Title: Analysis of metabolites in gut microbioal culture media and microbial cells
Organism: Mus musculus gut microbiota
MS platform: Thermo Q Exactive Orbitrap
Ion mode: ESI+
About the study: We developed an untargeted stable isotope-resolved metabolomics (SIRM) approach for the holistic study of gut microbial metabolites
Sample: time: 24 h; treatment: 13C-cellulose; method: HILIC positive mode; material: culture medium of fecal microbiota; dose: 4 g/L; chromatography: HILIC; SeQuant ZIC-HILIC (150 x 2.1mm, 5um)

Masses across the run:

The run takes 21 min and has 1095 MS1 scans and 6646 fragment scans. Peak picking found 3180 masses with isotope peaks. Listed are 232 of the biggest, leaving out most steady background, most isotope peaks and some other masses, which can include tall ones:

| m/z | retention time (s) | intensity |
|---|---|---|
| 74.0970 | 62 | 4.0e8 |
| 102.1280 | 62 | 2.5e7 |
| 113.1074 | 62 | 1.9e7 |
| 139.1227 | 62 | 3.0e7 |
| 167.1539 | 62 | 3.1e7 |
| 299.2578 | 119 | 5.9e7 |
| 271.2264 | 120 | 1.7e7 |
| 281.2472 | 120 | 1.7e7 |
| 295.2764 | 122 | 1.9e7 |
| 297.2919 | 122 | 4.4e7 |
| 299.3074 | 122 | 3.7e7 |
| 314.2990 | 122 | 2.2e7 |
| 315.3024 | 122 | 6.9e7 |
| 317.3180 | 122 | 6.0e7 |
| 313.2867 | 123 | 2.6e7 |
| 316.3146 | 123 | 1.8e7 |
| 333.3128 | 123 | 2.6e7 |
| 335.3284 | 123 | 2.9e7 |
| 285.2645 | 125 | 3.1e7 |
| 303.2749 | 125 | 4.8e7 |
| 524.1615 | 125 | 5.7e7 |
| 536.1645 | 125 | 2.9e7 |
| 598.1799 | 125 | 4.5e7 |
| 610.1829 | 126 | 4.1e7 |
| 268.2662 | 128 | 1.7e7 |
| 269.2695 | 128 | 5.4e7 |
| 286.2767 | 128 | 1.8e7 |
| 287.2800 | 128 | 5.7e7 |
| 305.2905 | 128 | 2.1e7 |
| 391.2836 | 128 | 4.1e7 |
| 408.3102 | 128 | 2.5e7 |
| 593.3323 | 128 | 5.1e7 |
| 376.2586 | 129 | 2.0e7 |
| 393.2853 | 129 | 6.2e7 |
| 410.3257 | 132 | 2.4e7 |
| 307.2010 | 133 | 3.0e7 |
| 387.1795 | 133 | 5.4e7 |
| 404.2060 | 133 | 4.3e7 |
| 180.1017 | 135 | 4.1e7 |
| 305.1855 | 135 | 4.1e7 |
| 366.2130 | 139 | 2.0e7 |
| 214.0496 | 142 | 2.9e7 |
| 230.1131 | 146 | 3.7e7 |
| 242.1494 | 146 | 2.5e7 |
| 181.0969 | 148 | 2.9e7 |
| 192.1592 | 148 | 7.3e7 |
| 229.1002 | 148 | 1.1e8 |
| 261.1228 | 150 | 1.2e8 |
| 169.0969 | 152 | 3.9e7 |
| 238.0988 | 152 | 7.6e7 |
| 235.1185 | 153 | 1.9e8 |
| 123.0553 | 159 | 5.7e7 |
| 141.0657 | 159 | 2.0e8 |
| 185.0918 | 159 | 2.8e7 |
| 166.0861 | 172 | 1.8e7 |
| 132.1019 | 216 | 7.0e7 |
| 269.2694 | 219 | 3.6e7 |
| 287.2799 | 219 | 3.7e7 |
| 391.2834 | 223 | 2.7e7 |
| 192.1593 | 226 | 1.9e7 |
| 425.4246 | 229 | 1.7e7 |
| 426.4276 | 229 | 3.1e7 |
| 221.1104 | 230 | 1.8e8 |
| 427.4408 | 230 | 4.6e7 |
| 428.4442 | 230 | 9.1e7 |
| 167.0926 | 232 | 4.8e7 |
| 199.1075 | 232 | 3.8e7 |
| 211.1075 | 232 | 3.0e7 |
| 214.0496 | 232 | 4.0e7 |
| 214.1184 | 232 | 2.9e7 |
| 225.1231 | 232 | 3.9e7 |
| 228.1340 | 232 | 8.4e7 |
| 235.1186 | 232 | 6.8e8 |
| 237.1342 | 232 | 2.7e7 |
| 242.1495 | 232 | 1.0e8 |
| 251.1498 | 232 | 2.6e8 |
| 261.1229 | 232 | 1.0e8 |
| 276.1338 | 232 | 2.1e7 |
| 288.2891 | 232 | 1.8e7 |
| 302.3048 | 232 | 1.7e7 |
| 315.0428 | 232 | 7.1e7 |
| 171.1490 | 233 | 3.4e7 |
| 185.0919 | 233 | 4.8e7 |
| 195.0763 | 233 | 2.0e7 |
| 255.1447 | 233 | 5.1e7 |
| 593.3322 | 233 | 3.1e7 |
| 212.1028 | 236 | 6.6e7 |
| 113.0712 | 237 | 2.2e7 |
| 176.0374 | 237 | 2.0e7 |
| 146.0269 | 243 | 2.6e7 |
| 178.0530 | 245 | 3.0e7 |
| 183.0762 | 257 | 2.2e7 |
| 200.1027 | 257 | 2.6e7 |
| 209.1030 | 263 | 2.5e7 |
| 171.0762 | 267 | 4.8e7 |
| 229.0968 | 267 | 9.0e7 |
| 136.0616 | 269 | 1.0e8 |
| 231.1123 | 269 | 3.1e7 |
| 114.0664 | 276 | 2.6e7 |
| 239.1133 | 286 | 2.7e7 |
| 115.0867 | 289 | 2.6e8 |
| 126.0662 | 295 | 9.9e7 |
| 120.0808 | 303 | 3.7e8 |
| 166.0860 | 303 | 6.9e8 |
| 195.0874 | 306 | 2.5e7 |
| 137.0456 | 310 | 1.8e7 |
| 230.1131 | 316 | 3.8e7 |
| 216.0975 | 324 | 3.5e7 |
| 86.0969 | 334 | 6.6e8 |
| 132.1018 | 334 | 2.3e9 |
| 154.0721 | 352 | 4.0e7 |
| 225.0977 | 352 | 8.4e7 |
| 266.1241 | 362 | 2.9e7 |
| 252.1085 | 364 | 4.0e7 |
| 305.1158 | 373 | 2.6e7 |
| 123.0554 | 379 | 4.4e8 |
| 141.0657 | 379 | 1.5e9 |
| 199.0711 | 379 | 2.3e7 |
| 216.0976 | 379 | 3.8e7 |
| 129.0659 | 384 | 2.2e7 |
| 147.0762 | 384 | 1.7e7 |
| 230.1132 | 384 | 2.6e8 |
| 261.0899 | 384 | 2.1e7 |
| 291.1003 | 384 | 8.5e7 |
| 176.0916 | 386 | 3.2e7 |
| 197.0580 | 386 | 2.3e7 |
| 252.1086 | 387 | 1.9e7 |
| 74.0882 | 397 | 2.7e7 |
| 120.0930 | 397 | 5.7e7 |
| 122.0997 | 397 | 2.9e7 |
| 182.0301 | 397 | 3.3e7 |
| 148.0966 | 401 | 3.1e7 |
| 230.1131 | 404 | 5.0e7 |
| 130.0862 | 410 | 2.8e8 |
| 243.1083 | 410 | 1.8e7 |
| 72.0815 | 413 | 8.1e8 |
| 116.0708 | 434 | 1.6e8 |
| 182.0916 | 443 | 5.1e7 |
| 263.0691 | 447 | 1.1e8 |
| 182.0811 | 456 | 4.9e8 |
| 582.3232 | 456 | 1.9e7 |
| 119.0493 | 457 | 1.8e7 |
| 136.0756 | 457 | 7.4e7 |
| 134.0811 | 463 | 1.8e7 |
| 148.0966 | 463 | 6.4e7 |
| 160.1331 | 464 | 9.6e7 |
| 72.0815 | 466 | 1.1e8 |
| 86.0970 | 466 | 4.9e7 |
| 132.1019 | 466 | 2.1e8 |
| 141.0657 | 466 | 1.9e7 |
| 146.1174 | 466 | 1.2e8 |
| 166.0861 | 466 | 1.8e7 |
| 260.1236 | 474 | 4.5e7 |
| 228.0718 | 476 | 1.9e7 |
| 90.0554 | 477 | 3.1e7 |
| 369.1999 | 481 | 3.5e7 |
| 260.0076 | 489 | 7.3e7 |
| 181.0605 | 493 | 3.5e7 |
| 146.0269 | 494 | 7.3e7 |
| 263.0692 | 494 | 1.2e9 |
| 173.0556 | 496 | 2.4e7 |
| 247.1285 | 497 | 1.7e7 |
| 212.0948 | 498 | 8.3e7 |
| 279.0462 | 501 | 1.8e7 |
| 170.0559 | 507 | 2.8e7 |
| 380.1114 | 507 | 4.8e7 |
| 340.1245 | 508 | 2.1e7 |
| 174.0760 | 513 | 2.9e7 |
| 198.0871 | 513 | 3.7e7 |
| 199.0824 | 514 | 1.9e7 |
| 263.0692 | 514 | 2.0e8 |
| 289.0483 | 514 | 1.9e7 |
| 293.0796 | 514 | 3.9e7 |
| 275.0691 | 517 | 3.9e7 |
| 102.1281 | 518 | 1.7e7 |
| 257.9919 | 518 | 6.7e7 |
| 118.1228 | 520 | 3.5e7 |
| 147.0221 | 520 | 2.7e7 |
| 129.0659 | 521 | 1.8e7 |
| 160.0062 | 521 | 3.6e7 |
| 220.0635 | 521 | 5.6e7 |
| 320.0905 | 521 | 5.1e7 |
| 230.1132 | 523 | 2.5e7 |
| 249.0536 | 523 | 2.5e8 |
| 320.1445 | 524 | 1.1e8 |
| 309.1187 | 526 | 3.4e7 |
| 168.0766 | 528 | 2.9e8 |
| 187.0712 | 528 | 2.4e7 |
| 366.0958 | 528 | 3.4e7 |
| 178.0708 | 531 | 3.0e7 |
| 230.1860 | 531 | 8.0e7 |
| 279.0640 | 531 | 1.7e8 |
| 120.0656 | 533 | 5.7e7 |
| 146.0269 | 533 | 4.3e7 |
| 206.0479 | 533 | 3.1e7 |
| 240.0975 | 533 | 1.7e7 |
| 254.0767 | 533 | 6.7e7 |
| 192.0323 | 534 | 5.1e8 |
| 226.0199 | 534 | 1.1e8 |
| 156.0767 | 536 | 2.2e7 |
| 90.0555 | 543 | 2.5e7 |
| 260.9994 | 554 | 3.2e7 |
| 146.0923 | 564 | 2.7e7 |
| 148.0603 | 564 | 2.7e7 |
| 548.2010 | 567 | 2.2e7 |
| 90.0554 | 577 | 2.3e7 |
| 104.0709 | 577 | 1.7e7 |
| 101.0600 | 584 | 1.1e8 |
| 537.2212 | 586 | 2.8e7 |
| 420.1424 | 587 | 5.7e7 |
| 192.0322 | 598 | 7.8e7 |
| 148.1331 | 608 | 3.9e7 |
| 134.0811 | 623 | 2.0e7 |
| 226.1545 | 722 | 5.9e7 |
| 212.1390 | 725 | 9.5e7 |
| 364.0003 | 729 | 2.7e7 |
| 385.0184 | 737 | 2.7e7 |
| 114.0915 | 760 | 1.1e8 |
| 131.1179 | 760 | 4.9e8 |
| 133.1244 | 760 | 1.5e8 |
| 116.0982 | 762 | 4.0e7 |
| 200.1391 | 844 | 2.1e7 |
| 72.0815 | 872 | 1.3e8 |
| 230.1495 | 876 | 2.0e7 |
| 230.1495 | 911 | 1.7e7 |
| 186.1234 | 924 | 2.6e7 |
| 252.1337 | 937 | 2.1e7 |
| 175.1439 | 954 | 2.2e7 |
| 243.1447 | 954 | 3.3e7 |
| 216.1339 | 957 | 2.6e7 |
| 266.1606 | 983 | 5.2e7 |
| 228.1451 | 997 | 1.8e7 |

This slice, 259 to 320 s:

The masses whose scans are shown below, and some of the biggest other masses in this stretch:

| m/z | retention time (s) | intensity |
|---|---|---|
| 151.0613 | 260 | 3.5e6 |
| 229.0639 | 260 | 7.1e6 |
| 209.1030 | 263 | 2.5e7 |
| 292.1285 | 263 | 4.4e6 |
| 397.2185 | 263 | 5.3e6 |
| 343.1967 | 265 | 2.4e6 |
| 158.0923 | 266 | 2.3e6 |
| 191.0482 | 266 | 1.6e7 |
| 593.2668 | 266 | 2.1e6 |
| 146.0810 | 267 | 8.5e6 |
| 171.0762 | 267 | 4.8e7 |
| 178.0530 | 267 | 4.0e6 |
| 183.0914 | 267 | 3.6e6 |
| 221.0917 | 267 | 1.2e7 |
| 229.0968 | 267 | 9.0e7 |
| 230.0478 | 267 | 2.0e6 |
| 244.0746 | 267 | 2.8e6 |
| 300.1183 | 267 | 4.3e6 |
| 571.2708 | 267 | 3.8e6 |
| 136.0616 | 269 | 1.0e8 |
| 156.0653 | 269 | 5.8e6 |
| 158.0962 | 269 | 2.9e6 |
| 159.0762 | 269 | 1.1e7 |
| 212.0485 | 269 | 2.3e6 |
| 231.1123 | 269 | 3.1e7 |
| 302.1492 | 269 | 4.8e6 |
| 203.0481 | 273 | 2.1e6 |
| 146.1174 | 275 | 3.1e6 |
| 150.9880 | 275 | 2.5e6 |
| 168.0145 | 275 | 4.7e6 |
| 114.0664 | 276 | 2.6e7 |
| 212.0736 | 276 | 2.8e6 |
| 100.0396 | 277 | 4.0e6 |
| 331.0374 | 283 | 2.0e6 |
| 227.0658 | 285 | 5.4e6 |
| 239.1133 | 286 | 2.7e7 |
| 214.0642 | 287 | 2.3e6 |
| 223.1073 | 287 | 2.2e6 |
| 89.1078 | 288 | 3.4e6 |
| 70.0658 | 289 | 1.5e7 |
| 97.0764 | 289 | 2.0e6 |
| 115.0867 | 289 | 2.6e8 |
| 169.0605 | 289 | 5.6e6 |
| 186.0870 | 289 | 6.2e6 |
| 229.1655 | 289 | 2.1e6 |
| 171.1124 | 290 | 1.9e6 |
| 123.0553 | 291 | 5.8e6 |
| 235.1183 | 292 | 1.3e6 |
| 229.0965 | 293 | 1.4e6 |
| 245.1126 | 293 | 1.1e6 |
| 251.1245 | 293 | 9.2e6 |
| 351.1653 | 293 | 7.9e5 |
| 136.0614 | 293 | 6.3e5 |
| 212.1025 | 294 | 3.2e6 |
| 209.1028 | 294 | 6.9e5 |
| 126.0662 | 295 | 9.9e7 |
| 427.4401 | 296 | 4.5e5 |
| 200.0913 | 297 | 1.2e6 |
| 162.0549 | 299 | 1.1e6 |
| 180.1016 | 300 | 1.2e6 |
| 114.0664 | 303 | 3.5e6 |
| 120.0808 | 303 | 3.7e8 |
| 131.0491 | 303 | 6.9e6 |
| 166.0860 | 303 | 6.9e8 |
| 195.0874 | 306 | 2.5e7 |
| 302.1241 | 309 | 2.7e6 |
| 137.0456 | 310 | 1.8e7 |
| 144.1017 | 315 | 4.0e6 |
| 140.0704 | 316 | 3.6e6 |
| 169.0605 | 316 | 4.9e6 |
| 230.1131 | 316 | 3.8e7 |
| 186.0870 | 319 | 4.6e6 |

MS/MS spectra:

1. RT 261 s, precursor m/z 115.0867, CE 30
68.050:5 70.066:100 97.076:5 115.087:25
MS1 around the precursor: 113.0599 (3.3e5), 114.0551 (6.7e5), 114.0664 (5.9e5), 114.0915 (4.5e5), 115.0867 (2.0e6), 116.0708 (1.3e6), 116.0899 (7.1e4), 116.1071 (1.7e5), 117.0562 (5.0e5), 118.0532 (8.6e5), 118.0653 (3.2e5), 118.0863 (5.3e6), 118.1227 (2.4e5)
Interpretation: The ion is C5H11N2O+. Class: Carboxylic acids and derivatives.

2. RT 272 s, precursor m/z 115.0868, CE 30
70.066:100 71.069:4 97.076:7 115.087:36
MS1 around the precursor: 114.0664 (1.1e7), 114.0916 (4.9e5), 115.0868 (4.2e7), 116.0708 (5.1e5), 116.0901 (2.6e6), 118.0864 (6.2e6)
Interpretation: Peaks explained: 97.076 C5H9N2+, 70.066 C4H8N+. The ion is C5H11N2O+. Class: Carboxylic acids and derivatives.
Candidates, with the chance of each:
- 3-aminopiperidin-2-one, NC1CCCNC1=O as [M+H]+: 0.29
- Ornithine, NCCCC(N)C(=O)O as [M+H-H2O]+: 0.16
- prolinamide, NC(=O)C1CCCN1 as [M+H]+: 0.04
- not listed: 0.51

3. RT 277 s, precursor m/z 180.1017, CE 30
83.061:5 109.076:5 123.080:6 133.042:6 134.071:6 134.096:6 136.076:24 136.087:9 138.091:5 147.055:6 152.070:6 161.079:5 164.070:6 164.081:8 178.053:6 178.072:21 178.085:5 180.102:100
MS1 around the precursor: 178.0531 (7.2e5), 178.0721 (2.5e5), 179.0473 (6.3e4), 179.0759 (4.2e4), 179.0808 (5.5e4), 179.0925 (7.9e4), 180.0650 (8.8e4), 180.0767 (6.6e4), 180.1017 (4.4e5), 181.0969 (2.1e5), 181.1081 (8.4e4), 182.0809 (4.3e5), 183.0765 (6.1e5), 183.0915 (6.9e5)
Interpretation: Losses from the precursor: C2H4 to 152.070, C2H2O to 138.091, CH2O2 to 134.096. The ion is C10H14NO2+.

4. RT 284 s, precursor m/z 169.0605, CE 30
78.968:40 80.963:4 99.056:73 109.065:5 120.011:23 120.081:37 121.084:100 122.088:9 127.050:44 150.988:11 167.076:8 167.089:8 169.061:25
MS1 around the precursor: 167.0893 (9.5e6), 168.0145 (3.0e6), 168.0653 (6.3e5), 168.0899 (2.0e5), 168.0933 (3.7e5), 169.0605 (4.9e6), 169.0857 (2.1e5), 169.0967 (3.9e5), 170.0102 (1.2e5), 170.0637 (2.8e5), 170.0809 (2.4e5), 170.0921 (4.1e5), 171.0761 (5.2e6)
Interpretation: Losses from the precursor: C2H2O to 127.050. The ion is C7H9N2O3+. Much of the strong signal is not assigned to this ion.

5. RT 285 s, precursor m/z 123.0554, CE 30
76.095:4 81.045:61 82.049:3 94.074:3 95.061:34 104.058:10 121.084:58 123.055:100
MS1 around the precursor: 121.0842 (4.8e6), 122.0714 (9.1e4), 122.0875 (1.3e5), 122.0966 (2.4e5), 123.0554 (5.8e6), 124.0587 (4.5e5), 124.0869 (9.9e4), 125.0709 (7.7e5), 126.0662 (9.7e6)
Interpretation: Losses from the precursor: CO to 95.061, C2H2O to 81.045. Assigned ions: 95.061 C5H7N2+, 81.045 C4H5N2+. [M+H]+ of C6H6N2O, probably 2-Acetylpyrazine, CC(=O)c1cnccn1. Class: Organooxygen compounds.
Candidates for C6H6N2O [M+H]+, with the chance of each:
- 2-Acetylpyrazine, CC(=O)c1cnccn1: 0.83
- not listed: 0.17

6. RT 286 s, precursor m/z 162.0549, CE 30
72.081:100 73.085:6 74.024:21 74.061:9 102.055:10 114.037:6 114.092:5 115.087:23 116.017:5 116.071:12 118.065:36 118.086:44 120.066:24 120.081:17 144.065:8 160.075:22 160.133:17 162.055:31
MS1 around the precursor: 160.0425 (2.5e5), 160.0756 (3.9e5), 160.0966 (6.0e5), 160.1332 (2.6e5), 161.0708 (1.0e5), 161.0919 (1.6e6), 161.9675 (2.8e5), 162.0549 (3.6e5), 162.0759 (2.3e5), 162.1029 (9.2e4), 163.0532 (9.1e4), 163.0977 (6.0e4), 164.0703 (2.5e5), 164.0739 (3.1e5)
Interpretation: Losses from the precursor: CO2 to 118.065. Best ion formula, uncertain: C9H8NO2+. This spectrum alone may not be enough to confirm it. Much of the strong signal is not assigned to this ion. The spectrum may be mixed.

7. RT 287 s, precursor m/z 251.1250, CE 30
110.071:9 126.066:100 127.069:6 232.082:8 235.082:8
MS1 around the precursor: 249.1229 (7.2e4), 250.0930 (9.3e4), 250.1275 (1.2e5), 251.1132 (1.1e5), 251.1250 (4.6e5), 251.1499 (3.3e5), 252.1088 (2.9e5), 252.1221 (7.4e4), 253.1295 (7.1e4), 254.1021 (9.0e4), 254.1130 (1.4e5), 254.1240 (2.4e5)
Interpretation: [2M+H]+ of C5H7N3O; best candidate, uncertain: 5-methylcytosine, Cc1cnc(=O)[nH]c1N. This ion alone may not settle the call.

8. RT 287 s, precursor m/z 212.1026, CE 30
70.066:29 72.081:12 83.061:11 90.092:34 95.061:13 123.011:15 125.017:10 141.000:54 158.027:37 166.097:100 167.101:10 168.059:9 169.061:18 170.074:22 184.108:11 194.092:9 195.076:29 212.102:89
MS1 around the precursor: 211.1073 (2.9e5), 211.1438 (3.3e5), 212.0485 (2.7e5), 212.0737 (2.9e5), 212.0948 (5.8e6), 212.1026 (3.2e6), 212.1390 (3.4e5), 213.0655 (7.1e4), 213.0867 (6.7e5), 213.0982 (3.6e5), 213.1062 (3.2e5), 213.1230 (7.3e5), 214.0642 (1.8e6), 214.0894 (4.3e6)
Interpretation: Losses from the precursor: CH2O2 to 166.097. Fragments with one fitting formula: 169.061 C7H9N2O3+, 166.097 C8H12N3O+, 95.061 C5H7N2+, 90.092 C4H12NO+, 70.066 C4H8N+. The spectrum may be mixed.

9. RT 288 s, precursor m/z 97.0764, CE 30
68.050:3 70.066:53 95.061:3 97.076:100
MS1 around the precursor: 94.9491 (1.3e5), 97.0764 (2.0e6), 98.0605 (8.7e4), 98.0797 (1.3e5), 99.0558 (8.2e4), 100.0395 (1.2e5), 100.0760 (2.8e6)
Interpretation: This mass peaks at the same time as that of scan 1, and the two masses fit one molecule, C5H10N2O, as [M+H]+ there and [M+H-H2O]+ here. The ion is then C5H9N2+.
Candidates for C5H8N2 [M+H]+, with the chance of each:
- 5-ethyl-1H-imidazole, CCc1cnc[nH]1: 0.07
- 4,5-dimethyl-1H-imidazole, Cc1nc[nH]c1C: 0.04
- not listed: 0.89

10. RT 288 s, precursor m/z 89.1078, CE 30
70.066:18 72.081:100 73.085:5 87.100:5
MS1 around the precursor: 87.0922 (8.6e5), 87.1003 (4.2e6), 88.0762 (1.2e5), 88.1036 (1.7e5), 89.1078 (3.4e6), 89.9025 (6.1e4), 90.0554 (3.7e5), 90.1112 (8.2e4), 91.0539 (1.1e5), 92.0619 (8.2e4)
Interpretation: The ion is C4H13N2+. Class: Organonitrogen compounds.
Candidates for C4H12N2 [M+H]+, with the chance of each:
- 1,1-Dimethylethylenediamine, CN(C)CCN: 0.30
- Putrescine, NCCCCN: 0.07
- not listed: 0.63

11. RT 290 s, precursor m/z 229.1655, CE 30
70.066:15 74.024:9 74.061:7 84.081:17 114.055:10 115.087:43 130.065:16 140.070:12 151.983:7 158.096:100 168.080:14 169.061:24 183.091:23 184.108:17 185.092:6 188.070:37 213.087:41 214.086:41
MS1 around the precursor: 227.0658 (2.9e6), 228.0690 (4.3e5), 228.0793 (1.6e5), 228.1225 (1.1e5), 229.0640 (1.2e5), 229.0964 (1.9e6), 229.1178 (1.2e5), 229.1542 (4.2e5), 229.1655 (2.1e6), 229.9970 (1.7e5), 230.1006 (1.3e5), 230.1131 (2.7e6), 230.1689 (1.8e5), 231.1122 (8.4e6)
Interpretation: This mass peaks at the same time as that of scan 1, and together they fit one molecule, C5H10N2O, as [M+H]+ there and [2M+H]+ here. Going by this scan only: Fragments with one fitting formula: 115.087 C5H11N2O+, 114.055 C5H8NO2+, 84.081 C5H10N+, 74.024 C2H4NO2+, 70.066 C4H8N+. The spectrum may be mixed.

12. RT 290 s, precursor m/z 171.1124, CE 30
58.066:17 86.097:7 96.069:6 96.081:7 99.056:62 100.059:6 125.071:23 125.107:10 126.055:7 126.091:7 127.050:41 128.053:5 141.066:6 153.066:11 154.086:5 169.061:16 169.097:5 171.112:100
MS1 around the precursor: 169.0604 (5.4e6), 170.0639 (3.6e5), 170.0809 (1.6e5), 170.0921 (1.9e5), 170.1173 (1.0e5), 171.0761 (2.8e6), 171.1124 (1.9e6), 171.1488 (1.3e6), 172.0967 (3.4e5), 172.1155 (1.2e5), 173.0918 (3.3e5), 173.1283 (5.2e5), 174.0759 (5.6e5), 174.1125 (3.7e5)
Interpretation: Losses from the precursor: C2H6O to 125.071. Fragments: 127.050 C5H7N2O2+, 125.071 C6H9N2O+, 99.056 C4H7N2O+. C8H15N2O2+; most likely C8H14N2O2 as [M+H]+. No structure assigned. The spectrum may be mixed.

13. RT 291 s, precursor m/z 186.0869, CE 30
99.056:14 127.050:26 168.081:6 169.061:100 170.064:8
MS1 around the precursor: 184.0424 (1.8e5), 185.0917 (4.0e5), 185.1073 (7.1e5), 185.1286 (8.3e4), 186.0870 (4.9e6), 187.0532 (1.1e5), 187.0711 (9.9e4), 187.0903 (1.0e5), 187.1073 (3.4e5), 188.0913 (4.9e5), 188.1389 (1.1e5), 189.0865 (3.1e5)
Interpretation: The ion is C7H12N3O3+.
Candidates for C7H11N3O3 [M+H]+, with the chance of each:
- 2-(5-methyl-3,6-dioxopiperazin-2-yl)acetamide, CC1NC(=O)C(CC(N)=O)NC1=O: 0.13
- not listed: 0.87

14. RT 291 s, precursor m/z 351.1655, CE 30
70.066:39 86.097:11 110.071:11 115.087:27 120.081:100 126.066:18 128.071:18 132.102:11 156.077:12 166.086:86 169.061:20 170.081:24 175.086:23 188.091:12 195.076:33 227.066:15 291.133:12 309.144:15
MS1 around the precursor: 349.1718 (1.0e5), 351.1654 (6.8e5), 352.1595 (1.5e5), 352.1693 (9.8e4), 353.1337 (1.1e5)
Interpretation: C16H23N4O5+; most likely C16H22N4O5 as [M+H]+. No structure assigned. This scan alone may not settle the call.

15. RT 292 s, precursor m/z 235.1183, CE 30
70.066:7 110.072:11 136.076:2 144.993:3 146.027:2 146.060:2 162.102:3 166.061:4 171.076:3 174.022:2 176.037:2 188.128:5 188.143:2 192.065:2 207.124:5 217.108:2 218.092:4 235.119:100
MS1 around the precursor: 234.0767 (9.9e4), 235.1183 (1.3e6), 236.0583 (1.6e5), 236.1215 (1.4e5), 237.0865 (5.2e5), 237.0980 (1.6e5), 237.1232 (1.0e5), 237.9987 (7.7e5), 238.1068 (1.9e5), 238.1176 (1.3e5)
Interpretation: Losses from the precursor: NH3 to 218.092, H2O to 217.108, CO to 207.124. [M+H]+ of C11H14N4O2; a weak lead is Cyclo(his-pro), O=C1C(Cc2cnc[nH]2)N=C(O)C2CCCN12 or something close to it. Class: Carboxylic acids and derivatives.
Candidates for C11H14N4O2 [M+H]+, with the chance of each:
- Cyclo(his-pro), O=C1C(Cc2cnc[nH]2)N=C(O)C2CCCN12: 0.27
- not listed: 0.73

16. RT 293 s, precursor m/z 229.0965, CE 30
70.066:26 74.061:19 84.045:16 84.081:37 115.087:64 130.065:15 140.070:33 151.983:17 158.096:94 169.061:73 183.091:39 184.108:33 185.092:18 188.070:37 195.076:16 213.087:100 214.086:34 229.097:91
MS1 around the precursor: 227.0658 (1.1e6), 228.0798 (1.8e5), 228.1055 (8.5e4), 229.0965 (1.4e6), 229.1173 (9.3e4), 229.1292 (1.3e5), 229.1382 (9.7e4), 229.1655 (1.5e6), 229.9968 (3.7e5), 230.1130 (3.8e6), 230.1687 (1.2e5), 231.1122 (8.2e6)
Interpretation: Losses from the precursor: CH2O2 to 183.091. Best ion formula, uncertain: C13H13N2O2+. This scan alone may not settle the call. The spectrum may be mixed.

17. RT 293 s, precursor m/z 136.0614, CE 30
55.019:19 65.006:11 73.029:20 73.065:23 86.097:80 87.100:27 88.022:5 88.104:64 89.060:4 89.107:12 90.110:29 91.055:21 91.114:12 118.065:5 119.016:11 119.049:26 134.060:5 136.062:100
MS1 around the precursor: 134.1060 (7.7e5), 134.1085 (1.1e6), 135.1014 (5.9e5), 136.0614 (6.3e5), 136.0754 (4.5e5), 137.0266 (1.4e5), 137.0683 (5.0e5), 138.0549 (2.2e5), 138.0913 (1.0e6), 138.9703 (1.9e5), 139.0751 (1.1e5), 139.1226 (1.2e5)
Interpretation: Best ion formula, uncertain: C5H6N5+. Much of the strong signal is not assigned to this ion.

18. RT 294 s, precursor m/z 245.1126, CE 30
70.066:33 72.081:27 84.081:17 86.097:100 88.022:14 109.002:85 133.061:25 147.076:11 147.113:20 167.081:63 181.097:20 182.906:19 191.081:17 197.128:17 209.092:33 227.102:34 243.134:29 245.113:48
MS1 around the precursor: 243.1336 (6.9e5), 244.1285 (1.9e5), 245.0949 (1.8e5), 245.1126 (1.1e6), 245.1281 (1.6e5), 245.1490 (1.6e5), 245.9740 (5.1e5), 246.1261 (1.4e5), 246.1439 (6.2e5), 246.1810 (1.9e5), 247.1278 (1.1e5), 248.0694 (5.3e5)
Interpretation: Best ion formula, uncertain: C10H17N2O5+. This ion alone may not settle the call.

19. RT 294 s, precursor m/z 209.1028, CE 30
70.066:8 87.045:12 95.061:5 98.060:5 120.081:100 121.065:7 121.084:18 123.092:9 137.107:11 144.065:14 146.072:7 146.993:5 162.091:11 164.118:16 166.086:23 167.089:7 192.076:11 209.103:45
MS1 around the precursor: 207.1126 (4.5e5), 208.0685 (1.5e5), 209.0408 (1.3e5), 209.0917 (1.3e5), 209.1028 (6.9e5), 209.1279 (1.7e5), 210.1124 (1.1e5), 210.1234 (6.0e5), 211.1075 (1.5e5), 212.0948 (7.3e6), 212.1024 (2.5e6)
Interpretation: Best ion formula, uncertain: C9H13N4O2+.

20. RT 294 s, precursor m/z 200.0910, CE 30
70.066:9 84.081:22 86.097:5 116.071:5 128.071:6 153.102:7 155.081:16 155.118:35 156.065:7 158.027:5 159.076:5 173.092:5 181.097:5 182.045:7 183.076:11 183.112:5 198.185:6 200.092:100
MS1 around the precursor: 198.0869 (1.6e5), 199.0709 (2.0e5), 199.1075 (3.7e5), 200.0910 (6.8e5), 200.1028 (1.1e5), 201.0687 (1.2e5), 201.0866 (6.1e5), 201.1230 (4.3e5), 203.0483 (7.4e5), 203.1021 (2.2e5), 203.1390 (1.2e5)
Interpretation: Best ion formula, uncertain: C9H14NO4+. This ion alone may not settle the call.

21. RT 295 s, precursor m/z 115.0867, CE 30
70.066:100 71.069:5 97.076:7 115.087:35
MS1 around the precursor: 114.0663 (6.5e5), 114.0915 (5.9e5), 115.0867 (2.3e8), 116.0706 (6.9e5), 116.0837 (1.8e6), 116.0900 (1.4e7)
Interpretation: Peaks explained: 97.076 C5H9N2+, 70.066 C4H8N+. The ion is C5H11N2O+. Class: Carboxylic acids and derivatives.
Candidates, with the chance of each:
- 3-aminopiperidin-2-one, NC1CCCNC1=O as [M+H]+: 0.15
- Ornithine, NCCCC(N)C(=O)O as [M+H-H2O]+: 0.15
- prolinamide, NC(=O)C1CCCN1 as [M+H]+: 0.04
- not listed: 0.66

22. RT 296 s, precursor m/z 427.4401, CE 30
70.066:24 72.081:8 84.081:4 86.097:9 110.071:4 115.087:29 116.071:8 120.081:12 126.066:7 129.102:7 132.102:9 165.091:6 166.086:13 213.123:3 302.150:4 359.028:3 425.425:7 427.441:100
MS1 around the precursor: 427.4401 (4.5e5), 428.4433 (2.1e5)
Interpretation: Fragments with one fitting formula: 120.081 C8H10N+, 115.087 C5H11N2O+, 86.097 C5H12N+, 72.081 C4H10N+, 70.066 C4H8N+.

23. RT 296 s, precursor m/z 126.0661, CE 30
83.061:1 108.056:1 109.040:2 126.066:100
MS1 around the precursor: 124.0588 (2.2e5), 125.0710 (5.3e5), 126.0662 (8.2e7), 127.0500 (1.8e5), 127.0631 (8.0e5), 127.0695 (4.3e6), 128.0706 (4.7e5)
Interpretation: Elutes with scan 7, and the two masses fit one molecule, C5H7N3O, as [2M+H]+ there and [M+H]+ here. Losses from the precursor: NH3 to 109.040, H2O to 108.056, HNCO to 83.061. Assigned product ions: 109.040 C5H5N2O+, 108.056 C5H6N3+, 83.061 C4H7N2+. [M+H]+ of C5H7N3O; best candidate, uncertain: 5-methylcytosine, Cc1cnc(=O)[nH]c1N. Class: Diazines.
Candidates for C5H7N3O [M+H]+, with the chance of each:
- 5-methylcytosine, Cc1cnc(=O)[nH]c1N: 0.52
- 1-Methylcytosine, Cn1ccc(N)nc1=O: 0.04
- not listed: 0.44

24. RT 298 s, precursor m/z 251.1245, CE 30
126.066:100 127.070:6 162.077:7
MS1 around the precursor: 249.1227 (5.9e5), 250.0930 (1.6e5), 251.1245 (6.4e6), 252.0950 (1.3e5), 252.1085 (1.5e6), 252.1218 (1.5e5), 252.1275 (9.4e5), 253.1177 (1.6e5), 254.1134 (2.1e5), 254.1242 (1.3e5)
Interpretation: [2M+H]+ of C5H7N3O; best candidate, uncertain: 5-methylcytosine, Cc1cnc(=O)[nH]c1N. This ion alone may not settle the call.

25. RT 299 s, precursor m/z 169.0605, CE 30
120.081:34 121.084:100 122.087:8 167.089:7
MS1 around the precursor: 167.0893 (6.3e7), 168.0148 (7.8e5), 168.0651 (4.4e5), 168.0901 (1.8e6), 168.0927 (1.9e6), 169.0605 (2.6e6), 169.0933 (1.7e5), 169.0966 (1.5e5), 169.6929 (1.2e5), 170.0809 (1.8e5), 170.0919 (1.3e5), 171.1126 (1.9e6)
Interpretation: Comes out with scan 13, whose fragments include this mass, so it may be a piece formed before the scan. From this scan alone: The ion is C7H9N2O3+. This scan alone may not settle the call. Much of the strong signal is not assigned to this ion.

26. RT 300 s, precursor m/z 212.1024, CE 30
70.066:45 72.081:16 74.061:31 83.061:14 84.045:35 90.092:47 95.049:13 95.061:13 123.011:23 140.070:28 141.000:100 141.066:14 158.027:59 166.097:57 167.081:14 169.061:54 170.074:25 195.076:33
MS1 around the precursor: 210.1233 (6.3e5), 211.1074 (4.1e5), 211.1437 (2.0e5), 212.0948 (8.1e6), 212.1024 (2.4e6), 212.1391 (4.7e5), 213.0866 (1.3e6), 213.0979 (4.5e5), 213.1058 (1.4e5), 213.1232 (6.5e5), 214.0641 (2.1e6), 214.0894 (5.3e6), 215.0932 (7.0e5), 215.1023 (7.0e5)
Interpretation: Losses from the precursor: NH3 to 195.076, CH2O2 to 166.097. Fragments with one fitting formula: 169.061 C7H9N2O3+, 166.097 C8H12N3O+, 90.092 C4H12NO+, 84.045 C4H6NO+, 70.066 C4H8N+. The spectrum may be mixed.

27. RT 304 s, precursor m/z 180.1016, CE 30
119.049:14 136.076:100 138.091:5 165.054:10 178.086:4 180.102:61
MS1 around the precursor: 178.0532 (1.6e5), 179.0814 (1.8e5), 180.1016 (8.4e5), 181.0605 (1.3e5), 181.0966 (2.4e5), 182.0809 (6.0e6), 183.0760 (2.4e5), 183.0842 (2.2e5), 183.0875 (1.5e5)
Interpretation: Assigned product ions: 138.091 C8H12NO+, 136.076 C8H10NO+, 119.049 C8H7O+. The ion is C10H14NO2+.

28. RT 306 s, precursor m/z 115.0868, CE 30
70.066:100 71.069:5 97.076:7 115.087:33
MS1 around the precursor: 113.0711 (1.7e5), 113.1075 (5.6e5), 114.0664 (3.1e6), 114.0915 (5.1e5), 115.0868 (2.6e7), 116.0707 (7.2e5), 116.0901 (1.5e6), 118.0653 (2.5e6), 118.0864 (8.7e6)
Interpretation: Assigned product ions: 97.076 C5H9N2+, 70.066 C4H8N+. The ion is C5H11N2O+. Class: Carboxylic acids and derivatives.
Candidates, with the chance of each:
- 3-aminopiperidin-2-one, NC1CCCNC1=O as [M+H]+: 0.15
- Ornithine, NCCCC(N)C(=O)O as [M+H-H2O]+: 0.15
- prolinamide, NC(=O)C1CCCN1 as [M+H]+: 0.04
- not listed: 0.66

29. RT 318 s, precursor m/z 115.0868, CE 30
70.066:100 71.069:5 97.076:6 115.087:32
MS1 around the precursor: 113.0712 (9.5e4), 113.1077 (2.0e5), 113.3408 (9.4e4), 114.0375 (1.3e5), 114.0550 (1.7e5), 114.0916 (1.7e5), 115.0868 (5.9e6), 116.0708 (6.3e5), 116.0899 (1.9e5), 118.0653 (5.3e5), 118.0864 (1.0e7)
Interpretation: Assigned ions: 97.076 C5H9N2+, 70.066 C4H8N+. The ion is C5H11N2O+. Class: Carboxylic acids and derivatives.

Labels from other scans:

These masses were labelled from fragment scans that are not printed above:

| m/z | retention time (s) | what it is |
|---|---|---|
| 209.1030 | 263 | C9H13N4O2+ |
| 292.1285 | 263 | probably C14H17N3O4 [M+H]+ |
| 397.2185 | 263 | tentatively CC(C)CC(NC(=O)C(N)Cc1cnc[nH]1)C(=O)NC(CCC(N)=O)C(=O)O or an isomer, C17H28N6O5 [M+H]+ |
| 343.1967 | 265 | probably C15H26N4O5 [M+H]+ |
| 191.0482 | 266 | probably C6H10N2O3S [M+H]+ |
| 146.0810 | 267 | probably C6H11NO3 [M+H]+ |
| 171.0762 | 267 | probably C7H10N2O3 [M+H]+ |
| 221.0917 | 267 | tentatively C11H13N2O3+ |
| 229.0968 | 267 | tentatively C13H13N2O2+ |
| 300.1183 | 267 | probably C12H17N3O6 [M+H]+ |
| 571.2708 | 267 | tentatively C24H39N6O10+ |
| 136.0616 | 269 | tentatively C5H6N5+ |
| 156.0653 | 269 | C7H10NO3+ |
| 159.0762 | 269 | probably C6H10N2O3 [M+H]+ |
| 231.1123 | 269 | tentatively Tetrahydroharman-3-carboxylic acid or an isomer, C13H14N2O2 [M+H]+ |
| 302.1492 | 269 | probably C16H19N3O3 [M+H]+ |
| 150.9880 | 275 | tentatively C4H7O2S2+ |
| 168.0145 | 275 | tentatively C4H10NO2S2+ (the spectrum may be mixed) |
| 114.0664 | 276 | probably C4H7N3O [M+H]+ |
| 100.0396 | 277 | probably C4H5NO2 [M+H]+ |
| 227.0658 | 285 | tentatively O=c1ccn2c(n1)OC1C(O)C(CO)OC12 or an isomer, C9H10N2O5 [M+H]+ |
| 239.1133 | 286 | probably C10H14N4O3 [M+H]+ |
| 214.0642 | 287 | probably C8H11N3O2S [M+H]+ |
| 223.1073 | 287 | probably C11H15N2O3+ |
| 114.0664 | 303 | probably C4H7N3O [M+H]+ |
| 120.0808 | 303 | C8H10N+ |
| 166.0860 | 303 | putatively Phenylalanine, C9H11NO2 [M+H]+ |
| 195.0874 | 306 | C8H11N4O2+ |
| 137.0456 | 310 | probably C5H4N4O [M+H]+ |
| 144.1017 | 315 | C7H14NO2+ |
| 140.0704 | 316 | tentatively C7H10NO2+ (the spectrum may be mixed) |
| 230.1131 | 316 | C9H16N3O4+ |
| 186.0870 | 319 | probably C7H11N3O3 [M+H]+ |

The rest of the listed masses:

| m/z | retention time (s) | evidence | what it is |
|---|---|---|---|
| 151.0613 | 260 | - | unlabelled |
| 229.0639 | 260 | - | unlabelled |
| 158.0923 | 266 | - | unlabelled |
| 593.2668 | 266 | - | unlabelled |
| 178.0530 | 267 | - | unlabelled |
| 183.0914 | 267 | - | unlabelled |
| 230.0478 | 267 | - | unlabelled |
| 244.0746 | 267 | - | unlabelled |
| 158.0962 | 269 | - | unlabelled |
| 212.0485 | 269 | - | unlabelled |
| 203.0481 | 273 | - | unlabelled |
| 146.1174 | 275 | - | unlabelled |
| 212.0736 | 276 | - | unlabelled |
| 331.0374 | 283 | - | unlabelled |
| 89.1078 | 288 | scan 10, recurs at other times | C4H13N2+ (perhaps background, or a peak's tail) |
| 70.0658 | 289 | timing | probably an in-source fragment of the molecule that gives 115.0867 (C5H10N2O) |
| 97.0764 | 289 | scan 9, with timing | probably [M+H-H2O]+ of the molecule that gives 115.0867 (C5H10N2O) |
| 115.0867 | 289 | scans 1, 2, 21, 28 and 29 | C5H11N2O+, which with 97.0764, 229.1655 and 70.0658 fits [M+H]+ of C5H10N2O |
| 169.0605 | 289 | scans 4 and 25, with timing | C7H9N2O3+, probably an in-source fragment of the molecule that gives 186.0870 (C7H12N3O3+) |
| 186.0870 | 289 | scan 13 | C7H12N3O3+ |
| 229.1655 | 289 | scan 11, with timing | probably [2M+H]+ of the molecule that gives 115.0867 (C5H10N2O) |
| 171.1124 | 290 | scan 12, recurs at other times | probably C8H14N2O2 [M+H]+ (the spectrum may be mixed) (perhaps background, or a peak's tail) |
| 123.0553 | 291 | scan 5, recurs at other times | likely 2-Acetylpyrazine, C6H6N2O [M+H]+ (perhaps background, or a peak's tail) |
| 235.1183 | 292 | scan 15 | tentatively Cyclo(his-pro) or an isomer, C11H14N4O2 [M+H]+ |
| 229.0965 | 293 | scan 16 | tentatively C13H13N2O2+ (the spectrum may be mixed) |
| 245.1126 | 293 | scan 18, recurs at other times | tentatively C10H17N2O5+ (perhaps background, or a peak's tail) |
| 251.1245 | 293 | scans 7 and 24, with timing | probably [2M+H]+ of the molecule that gives 126.0662 (tentatively 5-methylcytosine) |
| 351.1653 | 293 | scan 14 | probably C16H22N4O5 [M+H]+ |
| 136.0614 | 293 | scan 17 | tentatively C5H6N5+ (the spectrum may be mixed) |
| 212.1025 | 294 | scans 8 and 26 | unlabelled |
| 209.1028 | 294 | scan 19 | tentatively C9H13N4O2+ |
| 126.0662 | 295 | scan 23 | tentatively 5-methylcytosine, C5H7N3O [M+H]+ |
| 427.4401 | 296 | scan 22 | unlabelled |
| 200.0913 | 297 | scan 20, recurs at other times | tentatively C9H14NO4+ (perhaps background, or a peak's tail) |
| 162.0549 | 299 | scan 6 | tentatively C9H8NO2+ (the spectrum may be mixed) |
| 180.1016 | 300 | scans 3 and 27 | probably C10H14NO2+ |
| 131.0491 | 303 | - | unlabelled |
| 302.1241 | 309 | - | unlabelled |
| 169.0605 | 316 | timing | probably [M+H-NH3]+ of the molecule that gives 186.0870 (C7H11N3O3) |

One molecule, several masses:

- At 289 s, 4 masses probably come from one molecule, C5H10N2O: 115.0867 [M+H]+, 97.0764 [M+H-H2O]+, 229.1655 [2M+H]+ and 70.0658 fragment.
- At 295 s, 2 masses probably come from one molecule, tentatively 5-methylcytosine (C5H7N3O): 126.0662 [M+H]+ and 251.1245 [2M+H]+.
- At 319 s, 2 masses probably come from one molecule, C7H11N3O3: 186.0870 [M+H]+ and 169.0605 [M+H-NH3]+.